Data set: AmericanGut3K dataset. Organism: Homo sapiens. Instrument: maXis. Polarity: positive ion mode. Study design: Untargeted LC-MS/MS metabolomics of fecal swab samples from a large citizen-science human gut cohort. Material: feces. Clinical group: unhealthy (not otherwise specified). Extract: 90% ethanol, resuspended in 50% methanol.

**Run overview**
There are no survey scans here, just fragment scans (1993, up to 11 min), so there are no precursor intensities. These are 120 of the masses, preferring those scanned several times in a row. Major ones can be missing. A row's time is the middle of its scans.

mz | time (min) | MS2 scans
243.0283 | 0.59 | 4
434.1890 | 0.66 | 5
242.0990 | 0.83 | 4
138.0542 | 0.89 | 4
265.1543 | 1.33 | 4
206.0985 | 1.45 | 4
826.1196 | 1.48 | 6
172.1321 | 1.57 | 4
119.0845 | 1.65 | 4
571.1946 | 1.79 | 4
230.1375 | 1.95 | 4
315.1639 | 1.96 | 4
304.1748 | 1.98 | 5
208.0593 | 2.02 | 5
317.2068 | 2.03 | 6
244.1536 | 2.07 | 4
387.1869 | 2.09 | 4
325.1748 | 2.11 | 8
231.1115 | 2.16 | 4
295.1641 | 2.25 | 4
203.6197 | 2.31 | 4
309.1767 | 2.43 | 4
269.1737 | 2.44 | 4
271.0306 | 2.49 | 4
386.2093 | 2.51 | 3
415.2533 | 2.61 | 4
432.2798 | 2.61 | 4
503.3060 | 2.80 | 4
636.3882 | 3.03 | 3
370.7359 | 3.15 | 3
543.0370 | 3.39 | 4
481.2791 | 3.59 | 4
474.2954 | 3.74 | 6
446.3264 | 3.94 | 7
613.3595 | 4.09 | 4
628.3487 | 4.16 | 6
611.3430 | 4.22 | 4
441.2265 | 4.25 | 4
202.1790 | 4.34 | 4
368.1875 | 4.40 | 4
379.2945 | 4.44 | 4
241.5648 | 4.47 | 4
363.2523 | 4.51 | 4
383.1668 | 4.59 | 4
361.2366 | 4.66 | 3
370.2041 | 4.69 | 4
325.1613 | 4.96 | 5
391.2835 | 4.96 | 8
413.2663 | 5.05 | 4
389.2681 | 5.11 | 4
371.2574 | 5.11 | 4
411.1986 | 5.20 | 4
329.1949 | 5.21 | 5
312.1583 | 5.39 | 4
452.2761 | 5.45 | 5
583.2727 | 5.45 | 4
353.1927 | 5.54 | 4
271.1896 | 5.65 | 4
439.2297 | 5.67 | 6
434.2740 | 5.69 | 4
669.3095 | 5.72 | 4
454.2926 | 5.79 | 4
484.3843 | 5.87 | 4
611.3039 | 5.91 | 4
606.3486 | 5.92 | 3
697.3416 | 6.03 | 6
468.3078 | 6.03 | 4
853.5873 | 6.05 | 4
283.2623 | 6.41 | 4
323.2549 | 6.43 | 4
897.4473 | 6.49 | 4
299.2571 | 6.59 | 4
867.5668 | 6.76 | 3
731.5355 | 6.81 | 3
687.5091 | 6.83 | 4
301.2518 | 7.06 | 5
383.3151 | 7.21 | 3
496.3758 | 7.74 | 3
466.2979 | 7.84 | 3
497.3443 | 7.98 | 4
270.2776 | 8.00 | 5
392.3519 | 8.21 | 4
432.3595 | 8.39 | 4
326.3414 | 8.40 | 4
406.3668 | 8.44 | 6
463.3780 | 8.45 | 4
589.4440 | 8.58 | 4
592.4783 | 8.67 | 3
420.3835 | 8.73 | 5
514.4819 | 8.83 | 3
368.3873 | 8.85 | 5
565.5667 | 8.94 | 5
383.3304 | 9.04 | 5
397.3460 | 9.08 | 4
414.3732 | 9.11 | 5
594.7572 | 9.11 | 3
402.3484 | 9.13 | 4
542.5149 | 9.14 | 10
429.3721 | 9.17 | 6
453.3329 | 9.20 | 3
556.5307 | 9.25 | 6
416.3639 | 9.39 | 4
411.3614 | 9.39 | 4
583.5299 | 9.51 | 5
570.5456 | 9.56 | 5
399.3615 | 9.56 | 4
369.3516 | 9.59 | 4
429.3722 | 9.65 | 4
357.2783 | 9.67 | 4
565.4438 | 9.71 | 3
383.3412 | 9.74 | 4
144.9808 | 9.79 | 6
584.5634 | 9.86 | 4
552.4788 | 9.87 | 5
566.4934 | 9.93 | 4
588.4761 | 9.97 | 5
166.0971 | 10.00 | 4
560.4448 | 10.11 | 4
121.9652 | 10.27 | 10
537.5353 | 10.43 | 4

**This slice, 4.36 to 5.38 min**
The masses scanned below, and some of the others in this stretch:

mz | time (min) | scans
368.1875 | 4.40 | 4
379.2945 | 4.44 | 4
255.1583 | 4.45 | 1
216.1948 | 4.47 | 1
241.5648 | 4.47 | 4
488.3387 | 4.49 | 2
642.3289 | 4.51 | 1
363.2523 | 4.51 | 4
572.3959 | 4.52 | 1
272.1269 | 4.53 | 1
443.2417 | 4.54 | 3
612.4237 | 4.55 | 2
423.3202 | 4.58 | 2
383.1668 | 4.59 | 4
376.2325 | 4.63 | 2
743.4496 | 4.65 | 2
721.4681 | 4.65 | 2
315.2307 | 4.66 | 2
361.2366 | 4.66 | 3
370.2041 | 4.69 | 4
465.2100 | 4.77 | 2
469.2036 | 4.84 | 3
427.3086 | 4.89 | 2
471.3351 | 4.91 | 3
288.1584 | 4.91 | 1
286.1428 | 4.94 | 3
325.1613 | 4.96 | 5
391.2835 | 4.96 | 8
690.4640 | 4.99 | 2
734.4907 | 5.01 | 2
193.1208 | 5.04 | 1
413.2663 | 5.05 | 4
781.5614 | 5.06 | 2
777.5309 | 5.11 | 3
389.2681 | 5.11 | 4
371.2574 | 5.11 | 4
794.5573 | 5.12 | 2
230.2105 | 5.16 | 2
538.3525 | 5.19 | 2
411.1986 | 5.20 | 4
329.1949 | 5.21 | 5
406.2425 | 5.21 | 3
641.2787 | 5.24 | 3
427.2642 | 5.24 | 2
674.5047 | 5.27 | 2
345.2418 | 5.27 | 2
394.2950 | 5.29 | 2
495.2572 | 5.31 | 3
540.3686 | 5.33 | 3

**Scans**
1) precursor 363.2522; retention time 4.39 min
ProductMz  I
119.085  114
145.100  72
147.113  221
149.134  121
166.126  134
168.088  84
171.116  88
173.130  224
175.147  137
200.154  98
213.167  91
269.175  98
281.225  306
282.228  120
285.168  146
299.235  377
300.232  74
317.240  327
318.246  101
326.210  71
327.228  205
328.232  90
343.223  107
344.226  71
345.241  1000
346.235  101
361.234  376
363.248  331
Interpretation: Composition C22H35O4+; not identified further.
Peaks:
  119.085: C9H11+
  145.100: C11H13+
  171.116: C13H15+
  175.147: C13H19+
  281.225: C21H29+
  299.235: C21H31O+ (loss of CH2O2 + H2O)
  327.228: C22H31O2+ (loss of 2 H2O)
  345.241: C22H33O3+ (loss of H2O)
  363.248: C22H35O4+ precursor

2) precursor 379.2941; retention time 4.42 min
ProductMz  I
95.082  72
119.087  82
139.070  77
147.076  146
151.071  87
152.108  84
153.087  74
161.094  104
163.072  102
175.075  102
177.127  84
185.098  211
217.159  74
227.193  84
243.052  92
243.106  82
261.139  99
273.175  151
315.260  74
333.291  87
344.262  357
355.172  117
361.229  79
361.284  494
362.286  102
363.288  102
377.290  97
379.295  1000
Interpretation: Tentative composition C22H39N2O3+.

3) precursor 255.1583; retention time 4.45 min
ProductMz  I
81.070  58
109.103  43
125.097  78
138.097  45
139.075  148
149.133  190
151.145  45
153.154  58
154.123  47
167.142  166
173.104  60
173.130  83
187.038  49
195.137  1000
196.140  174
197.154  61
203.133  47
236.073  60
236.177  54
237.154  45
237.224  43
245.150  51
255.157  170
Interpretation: Composition C14H23O4+; not identified further. A better scan would help confirm this.
Peaks:
  81.070: C6H9+
  139.075: C8H11O2+
  149.133: C11H17+
  167.142: C11H19O+ (loss of C3H4O3)
  173.130: C13H17+
  195.137: C12H19O2+ (loss of C2H4O2)
  255.157: C14H23O4+ precursor

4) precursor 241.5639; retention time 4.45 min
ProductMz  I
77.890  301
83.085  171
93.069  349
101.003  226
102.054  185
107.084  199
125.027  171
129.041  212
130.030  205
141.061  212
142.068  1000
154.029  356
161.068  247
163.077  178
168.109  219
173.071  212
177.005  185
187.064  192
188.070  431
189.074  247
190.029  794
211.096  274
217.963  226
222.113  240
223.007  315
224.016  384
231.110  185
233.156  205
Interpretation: Unknown.

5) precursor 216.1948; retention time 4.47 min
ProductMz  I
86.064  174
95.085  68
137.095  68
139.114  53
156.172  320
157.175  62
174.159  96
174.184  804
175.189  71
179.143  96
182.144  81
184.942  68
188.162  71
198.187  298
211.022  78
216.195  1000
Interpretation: Composition C12H26NO2+; not identified further. A better scan would help confirm this.

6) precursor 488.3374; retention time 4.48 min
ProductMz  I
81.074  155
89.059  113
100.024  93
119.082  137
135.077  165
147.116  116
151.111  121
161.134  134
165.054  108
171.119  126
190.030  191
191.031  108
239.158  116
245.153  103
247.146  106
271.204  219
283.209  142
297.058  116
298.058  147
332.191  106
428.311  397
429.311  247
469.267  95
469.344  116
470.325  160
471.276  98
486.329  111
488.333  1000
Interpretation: Tentative composition C29H46NO5+.

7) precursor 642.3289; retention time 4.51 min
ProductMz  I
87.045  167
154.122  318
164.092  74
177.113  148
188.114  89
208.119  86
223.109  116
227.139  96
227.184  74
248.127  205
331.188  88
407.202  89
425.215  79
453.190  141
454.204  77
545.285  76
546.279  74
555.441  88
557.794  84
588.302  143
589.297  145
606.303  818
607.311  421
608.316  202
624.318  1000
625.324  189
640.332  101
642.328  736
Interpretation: Tentative composition C36H44N5O6+.
Peaks:
  154.122: C9H16NO+
  164.092: C7H10N5+
  188.114: C6H14N5O2+
  223.109: C16H15O+
  227.139: C11H19N2O3+
  227.184: C11H23N4O+
  248.127: C14H18NO3+
  425.215: C23H29N4O4+
  453.190: C27H25N4O3+
  454.204: C23H28N5O5+
  588.302: C34H42N3O6+ (loss of C2H2N2)
  589.297: C33H41N4O6+ (loss of C3H3N)
  606.303: C36H40N5O4+ (loss of 2 H2O)
  607.311: C36H41N5O4+•
  624.318: C36H42N5O5+ (loss of H2O)
  625.324: C36H43N5O5+•
  642.328: C36H44N5O6+ precursor

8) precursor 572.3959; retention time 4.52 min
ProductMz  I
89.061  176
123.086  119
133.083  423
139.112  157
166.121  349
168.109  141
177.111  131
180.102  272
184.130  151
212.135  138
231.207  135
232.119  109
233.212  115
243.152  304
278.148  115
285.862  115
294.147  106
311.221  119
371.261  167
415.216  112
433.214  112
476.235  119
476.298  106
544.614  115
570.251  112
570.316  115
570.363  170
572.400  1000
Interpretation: By mass alone: 139.112 C9H15O+.

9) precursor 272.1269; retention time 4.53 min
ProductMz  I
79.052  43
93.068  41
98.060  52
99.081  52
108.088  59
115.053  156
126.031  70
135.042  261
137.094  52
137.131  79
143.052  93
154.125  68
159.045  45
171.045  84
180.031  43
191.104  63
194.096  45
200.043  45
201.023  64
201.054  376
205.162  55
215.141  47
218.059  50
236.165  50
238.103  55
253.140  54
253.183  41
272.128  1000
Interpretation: Tentatively Piperyline, O=C(C=CC=Cc1ccc2c(c1)OCO2)N1CCCC1 (C16H17NO3, [M+H]+).

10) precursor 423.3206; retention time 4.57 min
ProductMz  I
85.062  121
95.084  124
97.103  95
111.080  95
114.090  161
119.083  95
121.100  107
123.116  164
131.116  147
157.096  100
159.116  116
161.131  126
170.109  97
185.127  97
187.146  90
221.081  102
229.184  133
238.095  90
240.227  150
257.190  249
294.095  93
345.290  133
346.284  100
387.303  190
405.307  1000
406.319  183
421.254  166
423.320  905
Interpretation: Tentative composition C24H43N2O4+.
Peaks:
  95.084: C7H11+
  111.080: C7H11O+
  114.090: C6H12NO+
  121.100: C9H13+
  123.116: C9H15+
  131.116: C6H15N2O+
  157.096: C7H13N2O2+
  159.116: C12H15+
  161.131: C12H17+
  185.127: C9H17N2O2+
  187.146: C14H19+
  221.081: C12H13O4+
  345.290: C22H37N2O+ (loss of C2H6O3)
  405.307: C24H41N2O3+ (loss of H2O)
  406.319: C24H42N2O3+•
  423.320: C24H43N2O4+ precursor

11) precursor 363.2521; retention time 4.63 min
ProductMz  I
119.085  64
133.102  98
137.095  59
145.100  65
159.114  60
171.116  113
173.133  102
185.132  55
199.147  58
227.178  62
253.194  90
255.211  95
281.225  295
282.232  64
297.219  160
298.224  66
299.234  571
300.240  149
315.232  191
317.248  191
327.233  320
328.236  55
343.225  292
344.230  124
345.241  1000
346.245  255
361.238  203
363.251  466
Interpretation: Composition C22H35O4+; not identified further.
Peaks:
  119.085: C9H11+
  137.095: C9H13O+
  145.100: C11H13+
  171.116: C13H15+
  185.132: C14H17+
  199.147: C15H19+
  227.178: C17H23+
  253.194: C19H25+
  281.225: C21H29+
  297.219: C21H29O+
  299.234: C21H31O+ (loss of CH2O2 + H2O)
  315.232: C21H31O2+ (loss of CH4O2)
  345.241: C22H33O3+ (loss of H2O)
  363.251: C22H35O4+ precursor

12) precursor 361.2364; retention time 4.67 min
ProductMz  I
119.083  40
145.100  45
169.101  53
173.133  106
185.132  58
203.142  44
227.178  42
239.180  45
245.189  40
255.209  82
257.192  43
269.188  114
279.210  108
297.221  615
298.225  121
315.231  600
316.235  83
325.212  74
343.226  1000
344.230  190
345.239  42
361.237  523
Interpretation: Level 3: related to the [M+H]+ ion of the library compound, C=CC1(C)CC(O)C2(CCC3C(C)(C(=O)O)CCCC3(C)C2=O)C1, with +C2H2 (+26.0157 Da). That gives C22H32O4 ([M+H]+). The link is tentative.
Peaks:
  145.100: C11H13+
  185.132: C14H17+
  227.178: C17H23+
  255.209: C19H27+
  279.210: C21H27+
  297.221: C21H29O+ (loss of CH2O2 + H2O)
  315.231: C21H31O2+ (loss of CH2O2)
  325.212: C22H29O2+ (loss of 2 H2O)
  343.226: C22H31O3+ (loss of H2O)
  361.237: C22H33O4+ precursor

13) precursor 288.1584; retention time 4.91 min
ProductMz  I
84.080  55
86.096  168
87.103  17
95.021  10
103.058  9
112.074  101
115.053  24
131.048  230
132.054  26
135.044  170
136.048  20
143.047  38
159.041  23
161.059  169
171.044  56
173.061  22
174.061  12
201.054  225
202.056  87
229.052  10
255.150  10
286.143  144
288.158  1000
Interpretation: Ion C17H22NO3+, likely [M+H]+ of C17H21NO3; structure open. Likely class: Benzodioxoles.
Candidates for C17H21NO3 [M+H]+, with the chance of each:
  0.15 5-(1,3-benzodioxol-5-yl)-1-piperidin-1-ylpent-4-en-1-one, O=C(CCC=Cc1ccc2c(c1)OCO2)N1CCCCC1 (in silico)
  0.85 not listed
Peaks:
  84.080: C5H10N+
  86.096: C5H12N+
  112.074: C6H10NO+
  115.053: C9H7+
  131.048: C9H7O+
  135.044: C8H7O2+
  143.047: C10H7O+
  161.059: C10H9O2+
  171.044: C11H7O2+
  201.054: C12H9O3+ (loss of C5H13N)
  288.158: C17H22NO3+ precursor

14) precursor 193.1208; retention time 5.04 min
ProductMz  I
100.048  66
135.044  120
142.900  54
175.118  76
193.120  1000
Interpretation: Tentative composition C12H17O2+.

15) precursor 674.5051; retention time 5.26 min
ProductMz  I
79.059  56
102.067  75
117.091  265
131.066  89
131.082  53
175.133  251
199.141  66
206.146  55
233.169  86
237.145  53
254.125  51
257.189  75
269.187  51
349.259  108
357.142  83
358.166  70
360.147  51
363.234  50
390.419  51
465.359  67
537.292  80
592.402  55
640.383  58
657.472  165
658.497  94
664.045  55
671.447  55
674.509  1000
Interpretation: By mass alone: 117.091 C6H13O2+.

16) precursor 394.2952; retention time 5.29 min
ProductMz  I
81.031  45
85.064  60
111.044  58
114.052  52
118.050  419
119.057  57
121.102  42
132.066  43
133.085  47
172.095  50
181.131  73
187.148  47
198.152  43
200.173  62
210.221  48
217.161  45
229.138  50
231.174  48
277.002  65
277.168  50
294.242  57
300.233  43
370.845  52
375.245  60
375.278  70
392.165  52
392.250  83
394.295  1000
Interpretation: Tentative composition C23H40NO4+. A better scan would help confirm this.

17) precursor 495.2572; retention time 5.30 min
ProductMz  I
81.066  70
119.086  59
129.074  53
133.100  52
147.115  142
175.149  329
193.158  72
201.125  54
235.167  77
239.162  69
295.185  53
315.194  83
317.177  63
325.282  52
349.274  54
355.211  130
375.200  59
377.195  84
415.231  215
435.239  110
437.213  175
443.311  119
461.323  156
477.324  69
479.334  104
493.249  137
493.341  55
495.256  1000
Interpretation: Tentative composition C24H40NaO9+. A better scan would help confirm this.

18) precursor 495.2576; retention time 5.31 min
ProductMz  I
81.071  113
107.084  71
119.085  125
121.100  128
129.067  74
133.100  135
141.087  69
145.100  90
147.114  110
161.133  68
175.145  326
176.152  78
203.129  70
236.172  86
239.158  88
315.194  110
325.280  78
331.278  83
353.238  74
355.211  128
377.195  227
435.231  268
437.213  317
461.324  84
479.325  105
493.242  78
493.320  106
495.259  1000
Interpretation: Tentative composition C26H39O9+.

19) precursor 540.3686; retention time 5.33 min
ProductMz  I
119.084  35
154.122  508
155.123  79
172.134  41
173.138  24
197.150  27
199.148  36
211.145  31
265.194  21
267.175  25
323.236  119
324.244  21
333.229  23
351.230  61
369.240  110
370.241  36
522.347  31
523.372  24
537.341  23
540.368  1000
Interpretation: [M+H]+ of C33H49NO5; a weak lead is Phe-DCA, CC(CCC(=O)NC(Cc1ccccc1)C(=O)O)C1CCC2C3CCC4CC(O)CCC4(C)C3CC(O)C12C or something close to it. A better scan would help confirm this.
Candidates, with the chance of each:
  0.16 Phe-DCA, CC(CCC(=O)NC(Cc1ccccc1)C(=O)O)C1CCC2C3CCC4CC(O)CCC4(C)C3CC(O)C12C as [M+H]+
  0.12 Phenylalanine conjugated chenodeoxycholic acid, CC(CCC(=O)NC(Cc1ccccc1)C(=O)O)C1CCC2C3C(O)CC4CC(O)CCC4(C)C3CCC12C as [M+H]+
  0.03 CC(CCC(=O)NC(CO)C(O)c1ccccc1)C1CCC2C3C(O)CC4CC(O)CCC4(C)C3CC(O)C12C as [M+H-H2O]+
  0.69 not listed
Peaks:
  119.084: C9H11+
  154.122: C9H16NO+
  199.148: C15H19+
  265.194: C20H25+
  267.175: C19H23O+
  323.236: C23H31O+
  351.230: C24H31O2+
  369.240: C24H33O3+
  540.368: C33H50NO5+ precursor

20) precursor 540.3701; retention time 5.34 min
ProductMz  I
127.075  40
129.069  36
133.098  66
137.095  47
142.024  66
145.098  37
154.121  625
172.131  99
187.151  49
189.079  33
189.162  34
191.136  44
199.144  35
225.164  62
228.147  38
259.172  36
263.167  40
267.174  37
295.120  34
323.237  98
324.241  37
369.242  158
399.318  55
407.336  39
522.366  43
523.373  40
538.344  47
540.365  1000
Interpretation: [M+H]+ of C33H49NO5; a weak lead is Phe-DCA, CC(CCC(=O)NC(Cc1ccccc1)C(=O)O)C1CCC2C3CCC4CC(O)CCC4(C)C3CC(O)C12C or something close to it. A better scan would help confirm this.
Candidates for C33H49NO5 [M+H]+, with the chance of each:
  0.14 Phe-DCA, CC(CCC(=O)NC(Cc1ccccc1)C(=O)O)C1CCC2C3CCC4CC(O)CCC4(C)C3CC(O)C12C
  0.11 Phenylalanine conjugated chenodeoxycholic acid, CC(CCC(=O)NC(Cc1ccccc1)C(=O)O)C1CCC2C3C(O)CC4CC(O)CCC4(C)C3CCC12C
  0.75 not listed
Peaks:
  127.075: C7H11O2+
  129.069: C10H9+
  137.095: C9H13O+
  154.121: C9H16NO+
  172.131: C9H18NO2+
  189.162: C14H21+
  225.164: C17H21+
  267.174: C19H23O+
  323.237: C23H31O+
  369.242: C24H33O3+
  540.365: C33H50NO5+ precursor

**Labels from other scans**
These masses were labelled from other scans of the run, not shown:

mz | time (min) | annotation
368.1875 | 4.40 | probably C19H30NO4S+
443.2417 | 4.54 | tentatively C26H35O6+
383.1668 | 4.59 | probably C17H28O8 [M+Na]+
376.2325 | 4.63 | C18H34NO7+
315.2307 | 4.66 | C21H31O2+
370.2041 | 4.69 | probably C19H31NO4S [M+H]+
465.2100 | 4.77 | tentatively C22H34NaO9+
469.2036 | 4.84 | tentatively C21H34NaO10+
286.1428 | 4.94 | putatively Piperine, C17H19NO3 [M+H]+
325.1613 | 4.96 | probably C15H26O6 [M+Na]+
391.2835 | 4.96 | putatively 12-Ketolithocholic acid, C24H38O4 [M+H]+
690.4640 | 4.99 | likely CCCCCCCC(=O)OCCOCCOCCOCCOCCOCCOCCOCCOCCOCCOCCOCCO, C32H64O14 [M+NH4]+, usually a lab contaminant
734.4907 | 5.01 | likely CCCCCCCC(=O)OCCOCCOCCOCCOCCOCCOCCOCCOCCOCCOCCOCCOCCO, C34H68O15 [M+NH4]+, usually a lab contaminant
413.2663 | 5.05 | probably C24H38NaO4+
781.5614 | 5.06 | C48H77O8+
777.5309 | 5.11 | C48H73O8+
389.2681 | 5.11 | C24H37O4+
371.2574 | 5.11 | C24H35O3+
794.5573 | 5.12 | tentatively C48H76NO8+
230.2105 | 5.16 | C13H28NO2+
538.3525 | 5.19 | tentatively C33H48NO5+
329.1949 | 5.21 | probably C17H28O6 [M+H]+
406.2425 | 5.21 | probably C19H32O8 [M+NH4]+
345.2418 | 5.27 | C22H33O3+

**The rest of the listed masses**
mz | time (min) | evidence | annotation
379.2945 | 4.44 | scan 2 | tentatively C22H39N2O3+
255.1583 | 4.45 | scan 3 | probably C14H23O4+
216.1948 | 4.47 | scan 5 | probably C12H26NO2+
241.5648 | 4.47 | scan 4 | unknown
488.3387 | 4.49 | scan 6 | tentatively C29H46NO5+
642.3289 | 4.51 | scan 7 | tentatively C36H44N5O6+
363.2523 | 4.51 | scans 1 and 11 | C22H35O4+
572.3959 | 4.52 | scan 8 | unknown
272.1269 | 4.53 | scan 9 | tentatively Piperyline, C16H17NO3 [M+H]+
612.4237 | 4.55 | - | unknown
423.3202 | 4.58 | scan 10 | tentatively C24H43N2O4+
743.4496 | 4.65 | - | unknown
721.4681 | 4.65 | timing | probably [2M+H]+ of the molecule that gives 361.2366 (C22H32O4)
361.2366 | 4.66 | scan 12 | probably C22H32O4 [M+H]+
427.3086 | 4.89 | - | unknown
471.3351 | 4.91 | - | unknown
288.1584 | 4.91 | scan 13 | probably C17H21NO3 [M+H]+
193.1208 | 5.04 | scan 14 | tentatively C12H17O2+
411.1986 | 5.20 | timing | probably [M+Na]+ of the molecule that gives 406.2425 (C19H32O8)
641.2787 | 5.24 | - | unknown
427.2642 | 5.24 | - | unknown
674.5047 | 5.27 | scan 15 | unknown
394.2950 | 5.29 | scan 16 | tentatively C23H40NO4+
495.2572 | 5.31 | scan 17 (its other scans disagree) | tentatively C24H40NaO9+
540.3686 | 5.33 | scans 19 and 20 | tentatively Phe-DCA or an isomer, C33H49NO5 [M+H]+

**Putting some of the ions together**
- At 4.66 min, 2 masses probably come from one molecule, C22H32O4: 361.2366 [M+H]+ and 721.4681 [2M+H]+.
- At 5.21 min, 2 masses probably come from one molecule, C19H32O8: 406.2425 [M+NH4]+ and 411.1986 [M+Na]+.